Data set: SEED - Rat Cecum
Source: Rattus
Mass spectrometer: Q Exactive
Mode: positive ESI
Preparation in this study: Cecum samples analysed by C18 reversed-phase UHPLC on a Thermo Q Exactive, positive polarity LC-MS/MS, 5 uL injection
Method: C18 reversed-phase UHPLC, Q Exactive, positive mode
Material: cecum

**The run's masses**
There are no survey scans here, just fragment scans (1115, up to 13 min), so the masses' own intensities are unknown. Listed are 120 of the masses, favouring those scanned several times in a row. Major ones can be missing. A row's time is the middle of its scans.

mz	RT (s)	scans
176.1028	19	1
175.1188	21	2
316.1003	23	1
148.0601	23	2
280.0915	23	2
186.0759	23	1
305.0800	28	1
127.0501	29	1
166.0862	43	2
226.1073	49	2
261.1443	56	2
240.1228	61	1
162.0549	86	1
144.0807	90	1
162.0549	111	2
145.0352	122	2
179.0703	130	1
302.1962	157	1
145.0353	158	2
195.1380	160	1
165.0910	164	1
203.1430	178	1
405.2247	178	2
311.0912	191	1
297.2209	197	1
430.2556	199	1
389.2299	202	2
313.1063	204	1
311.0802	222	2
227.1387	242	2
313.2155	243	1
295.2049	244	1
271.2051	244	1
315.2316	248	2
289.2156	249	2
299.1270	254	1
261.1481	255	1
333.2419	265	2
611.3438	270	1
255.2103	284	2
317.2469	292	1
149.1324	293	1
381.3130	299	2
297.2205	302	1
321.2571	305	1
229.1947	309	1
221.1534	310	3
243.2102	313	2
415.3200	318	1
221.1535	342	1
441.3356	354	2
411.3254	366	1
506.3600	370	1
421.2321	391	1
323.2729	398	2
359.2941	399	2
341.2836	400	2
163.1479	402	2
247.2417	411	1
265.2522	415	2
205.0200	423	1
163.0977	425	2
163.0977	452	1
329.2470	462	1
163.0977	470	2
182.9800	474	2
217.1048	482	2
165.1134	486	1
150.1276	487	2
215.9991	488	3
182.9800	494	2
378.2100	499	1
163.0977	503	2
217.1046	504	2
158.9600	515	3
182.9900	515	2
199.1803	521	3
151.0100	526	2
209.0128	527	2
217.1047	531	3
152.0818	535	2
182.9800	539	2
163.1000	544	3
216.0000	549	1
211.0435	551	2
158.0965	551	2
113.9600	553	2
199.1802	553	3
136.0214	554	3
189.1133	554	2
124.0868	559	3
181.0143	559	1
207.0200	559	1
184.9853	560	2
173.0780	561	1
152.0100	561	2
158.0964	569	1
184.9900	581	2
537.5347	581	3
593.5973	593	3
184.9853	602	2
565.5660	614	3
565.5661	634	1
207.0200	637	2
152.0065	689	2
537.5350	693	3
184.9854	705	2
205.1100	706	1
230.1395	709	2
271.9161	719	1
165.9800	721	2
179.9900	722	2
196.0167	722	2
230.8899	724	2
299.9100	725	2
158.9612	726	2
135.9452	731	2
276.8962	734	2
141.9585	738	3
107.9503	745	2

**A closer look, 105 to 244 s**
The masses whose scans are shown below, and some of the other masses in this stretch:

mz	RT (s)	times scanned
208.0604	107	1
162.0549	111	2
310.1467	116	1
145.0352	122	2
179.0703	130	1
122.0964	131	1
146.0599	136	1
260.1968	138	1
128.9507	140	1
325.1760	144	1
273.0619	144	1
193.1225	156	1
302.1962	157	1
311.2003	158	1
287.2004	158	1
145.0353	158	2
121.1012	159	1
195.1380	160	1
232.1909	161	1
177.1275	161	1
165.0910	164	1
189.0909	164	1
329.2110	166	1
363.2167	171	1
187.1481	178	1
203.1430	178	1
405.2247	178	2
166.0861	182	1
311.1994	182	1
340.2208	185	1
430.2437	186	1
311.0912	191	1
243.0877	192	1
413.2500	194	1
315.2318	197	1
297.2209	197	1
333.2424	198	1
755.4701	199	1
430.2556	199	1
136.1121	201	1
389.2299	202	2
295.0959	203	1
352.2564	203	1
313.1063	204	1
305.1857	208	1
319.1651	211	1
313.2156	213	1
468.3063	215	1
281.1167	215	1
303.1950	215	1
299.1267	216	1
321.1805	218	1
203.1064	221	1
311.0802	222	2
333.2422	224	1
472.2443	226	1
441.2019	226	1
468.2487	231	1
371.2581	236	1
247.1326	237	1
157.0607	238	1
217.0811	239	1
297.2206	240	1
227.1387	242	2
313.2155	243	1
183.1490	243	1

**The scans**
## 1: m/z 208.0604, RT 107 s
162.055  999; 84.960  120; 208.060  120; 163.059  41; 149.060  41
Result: Likely formula C10H9NO4 ([M+H]+, ion C10H10NO4+).
Peaks: m/z 149.060 C9H9O2+ (loss of CHNO2); m/z 162.055 C9H8NO2+ (loss of CH2O2); m/z 208.060 precursor

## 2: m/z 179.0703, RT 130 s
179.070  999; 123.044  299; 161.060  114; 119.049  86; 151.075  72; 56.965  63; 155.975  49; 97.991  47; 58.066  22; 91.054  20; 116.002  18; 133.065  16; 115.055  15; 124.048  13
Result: Likely formula C10H10O3 ([M+H]+, ion C10H11O3+).
Peaks: m/z 91.054 C7H7+ (loss of C3H4O3); m/z 115.055 C9H7+ (loss of CH2O2 + H2O); m/z 119.049 C8H7O+ (loss of C2H4O2); m/z 123.044 C7H7O2+ (loss of C3H4O); m/z 133.065 C9H9O+ (loss of CH2O2); m/z 151.075 C9H11O2+ (loss of CO); m/z 161.060 C10H9O2+ (loss of H2O); m/z 179.070 precursor
Structure candidates for C10H10O3 [M+H]+, most likely first: 0.17 5,6-dihydroxy-2-methyl-2,3-dihydroinden-1-one, CC1Cc2cc(O)c(O)cc2C1=O; 0.04 3-(3,4-dihydroxyphenyl)-2-methylprop-2-enal, CC(C=O)=Cc1ccc(O)c(O)c1; 0.03 6,7-dihydroxy-3,4-dihydro-2H-naphthalen-1-one, O=C1CCCc2cc(O)c(O)cc21; 0.76 something else

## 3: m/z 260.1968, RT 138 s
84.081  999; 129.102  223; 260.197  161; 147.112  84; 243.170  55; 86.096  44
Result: C12H25N3O3, seen as [M+H]+. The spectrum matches H-Lys-Leu-OH, CC(C)CC(NC(=O)C(N)CCCCN)C(=O)O (MSI level 2). Stereochemistry is not determined. Class: Organic acids and derivatives > Carboxylic acids and derivatives.
Peaks: m/z 84.081 C5H10N+; m/z 86.096 C5H12N+; m/z 129.102 C6H13N2O+; m/z 147.112 C6H15N2O2+; m/z 243.170 C12H23N2O3+ (loss of NH3); m/z 260.197 precursor

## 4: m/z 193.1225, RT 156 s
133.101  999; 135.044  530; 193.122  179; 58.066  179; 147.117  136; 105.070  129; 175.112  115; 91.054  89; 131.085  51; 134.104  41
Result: The ion is C12H17O2+.
Peaks: m/z 91.054 C7H7+; m/z 105.070 C8H9+ (loss of C4H8O2); m/z 131.085 C10H11+ (loss of C2H6O2); m/z 133.101 C10H13+ (loss of C2H4O2); m/z 135.044 C8H7O2+ (loss of C4H10); m/z 147.117 C11H15+ (loss of CH2O2); m/z 175.112 C12H15O+ (loss of H2O); m/z 193.122 precursor

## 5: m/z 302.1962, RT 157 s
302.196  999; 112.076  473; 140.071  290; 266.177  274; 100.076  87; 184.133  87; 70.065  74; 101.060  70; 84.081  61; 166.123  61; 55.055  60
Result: Likely formula C15H27NO5 ([M+H]+, ion C15H28NO5+).
Peaks: m/z 55.055 C4H7+; m/z 70.065 C4H8N+; m/z 84.081 C5H10N+; m/z 100.076 C5H10NO+; m/z 101.060 C5H9O2+; m/z 112.076 C6H10NO+; m/z 140.071 C7H10NO2+; m/z 166.123 C10H16NO+; m/z 184.133 C10H18NO2+; m/z 302.196 precursor

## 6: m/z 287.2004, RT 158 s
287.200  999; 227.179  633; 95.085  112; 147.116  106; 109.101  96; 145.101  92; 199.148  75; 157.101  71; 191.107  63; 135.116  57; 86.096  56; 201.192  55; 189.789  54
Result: The ion is C19H27O2+.
Peaks: m/z 95.085 C7H11+; m/z 109.101 C8H13+; m/z 135.116 C10H15+; m/z 145.101 C11H13+; m/z 147.116 C11H15+; m/z 157.101 C12H13+; m/z 191.107 C12H15O2+ (loss of C7H12); m/z 199.148 C15H19+ (loss of C4H8O2); m/z 227.179 C17H23+ (loss of C2H4O2); m/z 287.200 precursor
Structure candidates for C19H28O3 [M+H-H2O]+, most likely first: 0.04 COC(=O)C1(C)CCCC2(C)C3CC(=O)C=C(C)C3CCC12; 0.04 COC(=O)C12CCCC=C1C1(C)CCC(=O)C(C)(C)C1CC2; 0.03 COC(=O)C1(C)CCCC2(C)C3CCC(C=O)=CC3CCC12; 0.89 something else

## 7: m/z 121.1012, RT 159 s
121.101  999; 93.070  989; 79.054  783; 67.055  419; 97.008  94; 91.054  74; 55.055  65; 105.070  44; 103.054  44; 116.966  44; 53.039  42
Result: The ion is C9H13+.
Peaks: m/z 53.039 C4H5+ (loss of C5H8); m/z 55.055 C4H7+ (loss of C5H6); m/z 67.055 C5H7+ (loss of C4H6); m/z 79.054 C6H7+ (loss of C3H6); m/z 91.054 C7H7+ (loss of C2H6); m/z 93.070 C7H9+ (loss of C2H4); m/z 105.070 C8H9+ (loss of CH4); m/z 121.101 precursor

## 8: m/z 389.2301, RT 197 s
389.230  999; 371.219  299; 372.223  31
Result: Tentatively Arbaprostil, CCCCCC(C)(O)C=CC1C(O)CC(=O)C1CC=CCCCC(=O)O (C21H34O5, [M+Na]+). Likely class: Fatty Acyls.
Peaks: m/z 371.219 C21H32NaO4+ (loss of H2O); m/z 389.230 precursor
Structure candidates for C21H34O5 [M+Na]+, most likely first: 0.65 Arbaprostil, CCCCCC(C)(O)C=CC1C(O)CC(=O)C1CC=CCCCC(=O)O; 0.04 Prostaglandin E2 methyl ester, CCCCCC(O)C=CC1C(O)CC(=O)C1CC=CCCCC(=O)OC; 0.03 CCCCCC(O)C=CC1C(CCCCCCC(=O)O)=C(C=O)CC1O; 0.28 something else

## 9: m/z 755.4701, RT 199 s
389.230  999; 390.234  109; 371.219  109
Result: Comes out with scan 8, and together they fit one molecule, C21H34O5, as [M+Na]+ there and [2M+Na]+ here. That would make the ion C42H68NaO10+.
Peaks: m/z 371.219 C21H32NaO4+; m/z 389.230 C21H34NaO5+

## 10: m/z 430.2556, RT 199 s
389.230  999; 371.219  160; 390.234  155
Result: The ion is C23H37NNaO5+. This ion alone may not settle the call.
Peaks: m/z 371.219 C21H32NaO4+ (loss of C2H5NO); m/z 389.230 C21H34NaO5+ (loss of C2H3N)

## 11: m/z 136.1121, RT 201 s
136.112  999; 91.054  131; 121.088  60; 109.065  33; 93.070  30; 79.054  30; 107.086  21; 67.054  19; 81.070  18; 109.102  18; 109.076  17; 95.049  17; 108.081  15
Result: The ion is C9H14N+.
Peaks: m/z 67.054 C5H7+ (loss of C4H7N); m/z 79.054 C6H7+ (loss of C3H7N); m/z 81.070 C6H9+ (loss of C3H5N); m/z 91.054 C7H7+ (loss of C2H7N); m/z 93.070 C7H9+ (loss of C2H5N); m/z 107.086 C8H11+ (loss of CH3N); m/z 108.081 C7H10N+ (loss of C2H4); m/z 109.102 C8H13+ (loss of HCN); m/z 121.088 C8H11N+•; m/z 136.112 precursor

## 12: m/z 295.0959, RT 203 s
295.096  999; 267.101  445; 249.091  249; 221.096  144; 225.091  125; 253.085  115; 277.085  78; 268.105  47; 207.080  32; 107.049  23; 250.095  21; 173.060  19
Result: The ion is C18H15O4+.
Peaks: m/z 107.049 C7H7O+; m/z 173.060 C11H9O2+; m/z 207.080 C15H11O+ (loss of C3H4O3); m/z 221.096 C16H13O+ (loss of C2H2O3); m/z 225.091 C15H13O2+ (loss of C3H2O2); m/z 249.091 C17H13O2+ (loss of CH2O2); m/z 253.085 C16H13O3+ (loss of C2H2O); m/z 267.101 C17H15O3+ (loss of CO); m/z 277.085 C18H13O3+ (loss of H2O); m/z 295.096 precursor

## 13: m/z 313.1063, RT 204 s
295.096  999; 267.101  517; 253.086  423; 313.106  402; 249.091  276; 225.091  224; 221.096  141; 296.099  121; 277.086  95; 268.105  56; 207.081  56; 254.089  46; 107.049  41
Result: Likely formula C18H16O5 ([M+H]+, ion C18H17O5+).
Peaks: m/z 107.049 C7H7O+; m/z 207.081 C15H11O+; m/z 221.096 C16H13O+ (loss of C2H4O4); m/z 225.091 C15H13O2+ (loss of C3H4O3); m/z 249.091 C17H13O2+ (loss of CH2O2 + H2O); m/z 253.086 C16H13O3+ (loss of C2H4O2); m/z 267.101 C17H15O3+ (loss of CH2O2); m/z 277.086 C18H13O3+ (loss of 2 H2O); m/z 295.096 C18H15O4+ (loss of H2O); m/z 313.106 precursor

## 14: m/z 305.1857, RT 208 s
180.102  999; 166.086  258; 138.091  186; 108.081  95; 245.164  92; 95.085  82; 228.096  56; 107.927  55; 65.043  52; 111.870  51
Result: The ion is C17H25N2O3+.
Peaks: m/z 95.085 C7H11+; m/z 108.081 C7H10N+; m/z 138.091 C8H12NO+; m/z 166.086 C9H12NO2+; m/z 180.102 C10H14NO2+; m/z 245.164 C15H21N2O+ (loss of C2H4O2)

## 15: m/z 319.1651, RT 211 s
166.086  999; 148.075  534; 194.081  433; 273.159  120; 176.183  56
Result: Likely formula C17H22N2O4 ([M+H]+, ion C17H23N2O4+).
Peaks: m/z 148.075 C9H10NO+; m/z 166.086 C9H12NO2+; m/z 194.081 C10H12NO3+; m/z 273.159 C16H21N2O2+ (loss of CH2O2)

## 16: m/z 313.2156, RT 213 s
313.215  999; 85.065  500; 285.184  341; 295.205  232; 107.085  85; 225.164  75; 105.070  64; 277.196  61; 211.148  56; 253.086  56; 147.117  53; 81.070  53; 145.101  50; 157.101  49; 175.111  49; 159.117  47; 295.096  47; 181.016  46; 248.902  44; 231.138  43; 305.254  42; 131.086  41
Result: The ion is C21H29O2+. Likely class: Steroids and steroid derivatives.
Peaks: m/z 81.070 C6H9+; m/z 85.065 C5H9O+; m/z 105.070 C8H9+; m/z 107.085 C8H11+; m/z 131.086 C10H11+; m/z 145.101 C11H13+; m/z 147.117 C11H15+; m/z 157.101 C12H13+; m/z 159.117 C12H15+; m/z 175.111 C12H15O+; m/z 211.148 C16H19+; m/z 225.164 C17H21+ (loss of C4H8O2); m/z 231.138 C15H19O2+ (loss of C6H10); m/z 285.184 C19H25O2+ (loss of C2H4); m/z 295.205 C21H27O+ (loss of H2O); m/z 313.215 precursor

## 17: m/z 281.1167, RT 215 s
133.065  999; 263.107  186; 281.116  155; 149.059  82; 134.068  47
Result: The ion is C18H17O3+. Likely class: Furanoid lignans.
Peaks: m/z 133.065 C9H9O+; m/z 149.059 C9H9O2+; m/z 263.107 C18H15O2+ (loss of H2O); m/z 281.116 precursor

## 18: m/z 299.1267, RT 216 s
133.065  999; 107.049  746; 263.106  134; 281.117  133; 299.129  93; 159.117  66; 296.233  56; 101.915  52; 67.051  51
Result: Enterolactone, O=C1OCC(Cc2cccc(O)c2)C1Cc1cccc(O)c1 or a close isomer (C18H18O4, [M+H]+). Likely class: Furanoid lignans.
Peaks: m/z 107.049 C7H7O+; m/z 133.065 C9H9O+; m/z 159.117 C12H15+; m/z 263.106 C18H15O2+ (loss of 2 H2O); m/z 281.117 C18H17O3+ (loss of H2O); m/z 299.129 precursor
Structure candidates for C18H18O4 [M+H]+, most likely first: 0.44 Enterolactone, O=C1OCC(Cc2cccc(O)c2)C1Cc1cccc(O)c1; 0.56 something else

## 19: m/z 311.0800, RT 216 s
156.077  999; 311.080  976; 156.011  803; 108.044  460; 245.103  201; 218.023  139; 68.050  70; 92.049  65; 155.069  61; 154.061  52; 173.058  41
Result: C12H14N4O4S, seen as [M+H]+. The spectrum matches Sulfadimethoxine, COc1cc(NS(=O)(=O)c2ccc(N)cc2)nc(OC)n1 (MSI level 2). Could also be Sulfadoxine (COc1ncnc(NS(=O)(=O)c2ccc(N)cc2)c1OC).
Peaks: m/z 92.049 C6H6N+; m/z 108.044 C6H6NO+; m/z 154.061 C6H8N3O2+; m/z 156.011 C6H6NO2S+; m/z 156.077 C6H10N3O2+; m/z 218.023 C6H8N3O4S+ (loss of C6H7N); m/z 245.103 C12H13N4O2+ (loss of H2O2S); m/z 311.080 precursor

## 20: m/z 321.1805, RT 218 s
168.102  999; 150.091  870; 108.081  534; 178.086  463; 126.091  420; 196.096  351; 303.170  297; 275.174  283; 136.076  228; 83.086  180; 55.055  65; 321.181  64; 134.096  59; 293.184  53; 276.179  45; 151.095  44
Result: Likely formula C17H24N2O4 ([M+H]+, ion C17H25N2O4+).
Peaks: m/z 55.055 C4H7+; m/z 83.086 C6H11+; m/z 108.081 C7H10N+; m/z 126.091 C7H12NO+; m/z 134.096 C9H12N+; m/z 136.076 C8H10NO+; m/z 150.091 C9H12NO+; m/z 168.102 C9H14NO2+; m/z 178.086 C10H12NO2+; m/z 196.096 C10H14NO3+; m/z 275.174 C16H23N2O2+ (loss of CH2O2); m/z 303.170 C17H23N2O3+ (loss of H2O); m/z 321.181 precursor

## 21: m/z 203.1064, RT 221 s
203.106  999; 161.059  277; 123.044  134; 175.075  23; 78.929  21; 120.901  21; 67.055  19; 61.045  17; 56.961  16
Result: The ion is C13H15O2+.
Peaks: m/z 67.055 C5H7+; m/z 123.044 C7H7O2+ (loss of C6H8); m/z 161.059 C10H9O2+ (loss of C3H6); m/z 175.075 C11H11O2+ (loss of C2H4); m/z 203.106 precursor
Structure candidates for C13H16O3 [M+H-H2O]+, most likely first: 0.10 spiro[3,4-dihydrochromene-2,1'-cyclopentane]-4,7-diol, Oc1ccc2c(c1)OC1(CCCC1)CC2O; 0.90 something else

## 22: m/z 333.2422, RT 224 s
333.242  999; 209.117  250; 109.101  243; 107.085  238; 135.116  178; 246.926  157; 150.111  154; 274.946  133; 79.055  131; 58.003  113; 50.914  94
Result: The ion is C21H33O3+.
Peaks: m/z 79.055 C6H7+; m/z 107.085 C8H11+; m/z 109.101 C8H13+; m/z 135.116 C10H15+; m/z 209.117 C12H17O3+; m/z 333.242 precursor
Structure candidates for C21H32O3 [M+H]+, most likely first: 0.12 C=C1CCC2C(C)(COC)CCCC2(C)C1CCC1=CCOC1=O; 0.10 CCCCCc1cc(O)cc(OC(C)(C)C2C=CC(C)(O)CC2)c1; 0.08 COC1OC(=O)C=C1CCC1(C)C(C)CCC2(C)C(C)=CCCC21; 0.70 something else

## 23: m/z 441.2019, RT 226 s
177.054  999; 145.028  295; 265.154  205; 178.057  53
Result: C24H28N2O6, seen as [M+H]+; assigned to Diferuloyl putrescine, COc1cc(C=CC(=O)NCCCCNC(=O)C=Cc2ccc(O)c(OC)c2)ccc1O. Likely class: Cinnamic acids and derivatives.
Peaks: m/z 145.028 C9H5O2+; m/z 177.054 C10H9O3+ feruloyl acylium; m/z 265.154 C14H21N2O3+ from *NCCCCNC(=O)C=Cc1ccc(O)c(OC)c1
Structure candidates for C24H28N2O6 [M+H]+, most likely first: 0.94 Diferuloyl putrescine, COc1cc(C=CC(=O)NCCCCNC(=O)C=Cc2ccc(O)c(OC)c2)ccc1O; 0.06 something else

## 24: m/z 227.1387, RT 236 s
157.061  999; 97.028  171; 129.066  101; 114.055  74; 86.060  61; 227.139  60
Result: Likely formula C11H18N2O3 ([M+H]+, ion C11H19N2O3+). Likely class: Azolidines.
Peaks: m/z 86.060 C4H8NO+; m/z 97.028 C5H5O2+; m/z 114.055 C5H8NO2+; m/z 129.066 C5H9N2O2+ (loss of C6H10O); m/z 157.061 C6H9N2O3+ (loss of C5H10); m/z 227.139 precursor

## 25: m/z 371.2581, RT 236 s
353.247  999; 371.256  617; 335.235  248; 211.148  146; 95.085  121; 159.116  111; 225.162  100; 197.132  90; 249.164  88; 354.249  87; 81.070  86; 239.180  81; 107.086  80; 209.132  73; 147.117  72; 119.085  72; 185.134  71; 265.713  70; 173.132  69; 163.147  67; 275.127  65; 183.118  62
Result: The ion is C24H35O3+.
Peaks: m/z 81.070 C6H9+; m/z 95.085 C7H11+; m/z 107.086 C8H11+; m/z 119.085 C9H11+; m/z 147.117 C11H15+; m/z 159.116 C12H15+; m/z 163.147 C12H19+; m/z 173.132 C13H17+; m/z 197.132 C15H17+; m/z 209.132 C16H17+; m/z 211.148 C16H19+; m/z 239.180 C18H23+; m/z 353.247 C24H33O2+ (loss of H2O); m/z 371.256 precursor

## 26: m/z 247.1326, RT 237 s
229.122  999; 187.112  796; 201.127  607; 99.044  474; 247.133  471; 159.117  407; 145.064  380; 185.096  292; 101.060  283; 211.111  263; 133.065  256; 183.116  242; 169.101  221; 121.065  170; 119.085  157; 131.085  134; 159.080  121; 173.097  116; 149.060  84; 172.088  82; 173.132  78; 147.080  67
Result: The ion is C15H19O3+.
Peaks: m/z 99.044 C5H7O2+; m/z 101.060 C5H9O2+; m/z 119.085 C9H11+; m/z 121.065 C8H9O+; m/z 131.085 C10H11+; m/z 133.065 C9H9O+; m/z 145.064 C10H9O+; m/z 147.080 C10H11O+; m/z 149.060 C9H9O2+ (loss of C6H10O); m/z 159.080 C11H11O+ (loss of C4H8O2); m/z 159.117 C12H15+ (loss of C3H4O3); m/z 169.101 C13H13+ (loss of C2H6O3); m/z 173.132 C13H17+ (loss of C2H2O3); m/z 183.116 C14H15+ (loss of CH2O2 + H2O); m/z 185.096 C13H13O+ (loss of C2H6O2); m/z 187.112 C13H15O+ (loss of C2H4O2); m/z 201.127 C14H17O+ (loss of CH2O2); m/z 211.111 C15H15O+ (loss of 2 H2O); m/z 229.122 C15H17O2+ (loss of H2O); m/z 247.133 precursor

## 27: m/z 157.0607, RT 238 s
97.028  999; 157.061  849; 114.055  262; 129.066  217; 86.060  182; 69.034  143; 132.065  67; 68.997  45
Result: The ion is C6H9N2O3+. Likely class: Diazines. Possibly formed in the source.
Peaks: m/z 68.997 C3HO2+ (loss of C3H8N2O); m/z 69.034 C4H5O+ (loss of C2H4N2O2); m/z 86.060 C4H8NO+ (loss of C2HNO2); m/z 97.028 C5H5O2+ (loss of CH4N2O); m/z 114.055 C5H8NO2+ (loss of HNCO); m/z 129.066 C5H9N2O2+ (loss of CO); m/z 157.061 precursor

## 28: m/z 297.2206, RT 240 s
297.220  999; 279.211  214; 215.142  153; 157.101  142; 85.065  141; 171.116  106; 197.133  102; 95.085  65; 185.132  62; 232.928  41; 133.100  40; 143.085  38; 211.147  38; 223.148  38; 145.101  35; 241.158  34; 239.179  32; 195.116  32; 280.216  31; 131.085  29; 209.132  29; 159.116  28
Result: The ion is C21H29O+. Likely class: Steroids and steroid derivatives.
Peaks: m/z 85.065 C5H9O+; m/z 95.085 C7H11+; m/z 131.085 C10H11+; m/z 133.100 C10H13+; m/z 143.085 C11H11+; m/z 145.101 C11H13+; m/z 157.101 C12H13+; m/z 159.116 C12H15+; m/z 171.116 C13H15+; m/z 185.132 C14H17+; m/z 195.116 C15H15+; m/z 197.133 C15H17+; m/z 209.132 C16H17+ (loss of C5H12O); m/z 215.142 C15H19O+ (loss of C6H10); m/z 223.148 C17H19+ (loss of C4H10O); m/z 239.179 C18H23+ (loss of C3H6O); m/z 241.158 C17H21O+ (loss of C4H8); m/z 279.211 C21H27+ (loss of H2O); m/z 297.220 precursor

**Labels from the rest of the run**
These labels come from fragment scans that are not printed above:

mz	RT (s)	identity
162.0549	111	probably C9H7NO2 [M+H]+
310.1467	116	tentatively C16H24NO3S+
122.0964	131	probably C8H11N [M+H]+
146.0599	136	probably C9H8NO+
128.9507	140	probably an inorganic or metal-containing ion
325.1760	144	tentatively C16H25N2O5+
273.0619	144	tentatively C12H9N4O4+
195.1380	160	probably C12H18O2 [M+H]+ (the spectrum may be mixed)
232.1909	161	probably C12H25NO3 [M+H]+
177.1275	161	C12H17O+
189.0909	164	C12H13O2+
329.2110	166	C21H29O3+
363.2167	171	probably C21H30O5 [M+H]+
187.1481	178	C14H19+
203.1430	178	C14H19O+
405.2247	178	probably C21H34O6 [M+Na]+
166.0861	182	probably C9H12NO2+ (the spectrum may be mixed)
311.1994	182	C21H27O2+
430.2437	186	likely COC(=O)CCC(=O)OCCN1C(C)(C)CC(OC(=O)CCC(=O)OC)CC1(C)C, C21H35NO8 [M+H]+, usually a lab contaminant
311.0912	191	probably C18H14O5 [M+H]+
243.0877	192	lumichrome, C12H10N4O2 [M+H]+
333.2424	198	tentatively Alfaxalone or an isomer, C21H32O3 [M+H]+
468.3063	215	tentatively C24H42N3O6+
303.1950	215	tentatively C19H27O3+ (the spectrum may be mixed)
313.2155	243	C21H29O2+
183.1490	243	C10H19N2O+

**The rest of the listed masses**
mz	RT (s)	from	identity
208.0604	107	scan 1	probably C10H9NO4 [M+H]+
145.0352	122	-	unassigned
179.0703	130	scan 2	probably C10H10O3 [M+H]+
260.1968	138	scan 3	putatively H-Lys-Leu-OH or an isomer, C12H25N3O3 [M+H]+
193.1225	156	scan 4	C12H17O2+
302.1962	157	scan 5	probably C15H27NO5 [M+H]+
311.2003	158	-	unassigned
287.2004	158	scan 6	C19H27O2+
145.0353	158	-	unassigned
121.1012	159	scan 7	C9H13+
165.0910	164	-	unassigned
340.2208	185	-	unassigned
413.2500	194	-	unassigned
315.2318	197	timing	probably [M+H-H2O]+ of the molecule that gives 333.2424 (tentatively Alfaxalone or an isomer)
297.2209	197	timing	probably [M+H-2H2O]+ of the molecule that gives 333.2424 (tentatively Alfaxalone or an isomer)
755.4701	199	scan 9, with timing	probably [2M+Na]+ of the molecule that gives 389.2299 (tentatively Arbaprostil)
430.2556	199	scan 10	probably C23H37NNaO5+
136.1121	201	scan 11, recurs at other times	C9H14N+ (perhaps background, or a peak's tail)
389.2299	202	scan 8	tentatively Arbaprostil, C21H34O5 [M+Na]+
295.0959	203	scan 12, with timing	probably [M+H-H2O]+ of the molecule that gives 313.1063 (C18H16O5)
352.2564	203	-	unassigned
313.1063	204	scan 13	probably C18H16O5 [M+H]+
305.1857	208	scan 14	C17H25N2O3+
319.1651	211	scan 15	probably C17H22N2O4 [M+H]+
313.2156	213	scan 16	C21H29O2+
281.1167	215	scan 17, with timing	probably [M+H-H2O]+ of the molecule that gives 299.1267 (Enterolactone or an isomer)
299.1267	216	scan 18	Enterolactone or an isomer, C18H18O4 [M+H]+
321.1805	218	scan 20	probably C17H24N2O4 [M+H]+
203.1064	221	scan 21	C13H15O2+
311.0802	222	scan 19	putatively Sulfadimethoxine or an isomer, C12H14N4O4S [M+H]+, often an added standard
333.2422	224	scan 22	C21H33O3+
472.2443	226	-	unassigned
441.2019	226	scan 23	Diferuloyl putrescine, C24H28N2O6 [M+H]+
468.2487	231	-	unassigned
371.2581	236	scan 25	C24H35O3+
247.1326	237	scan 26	C15H19O3+
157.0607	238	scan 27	C6H9N2O3+
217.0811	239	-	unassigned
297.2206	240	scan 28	C21H29O+
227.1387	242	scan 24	probably C11H18N2O3 [M+H]+

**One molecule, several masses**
- At 198 s, 3 masses probably come from one molecule, tentatively Alfaxalone or an isomer (C21H32O3): 333.2424 [M+H]+, 315.2318 [M+H-H2O]+ and 297.2209 [M+H-2H2O]+.
- At 202 s, 2 masses probably come from one molecule, tentatively Arbaprostil (C21H34O5): 389.2299 [M+Na]+ and 755.4701 [2M+Na]+.
- At 204 s, 2 masses probably come from one molecule, C18H16O5: 313.1063 [M+H]+ and 295.0959 [M+H-H2O]+.
- At 216 s, 2 masses probably come from one molecule, Enterolactone or an isomer (C18H18O4): 299.1267 [M+H]+ and 281.1167 [M+H-H2O]+.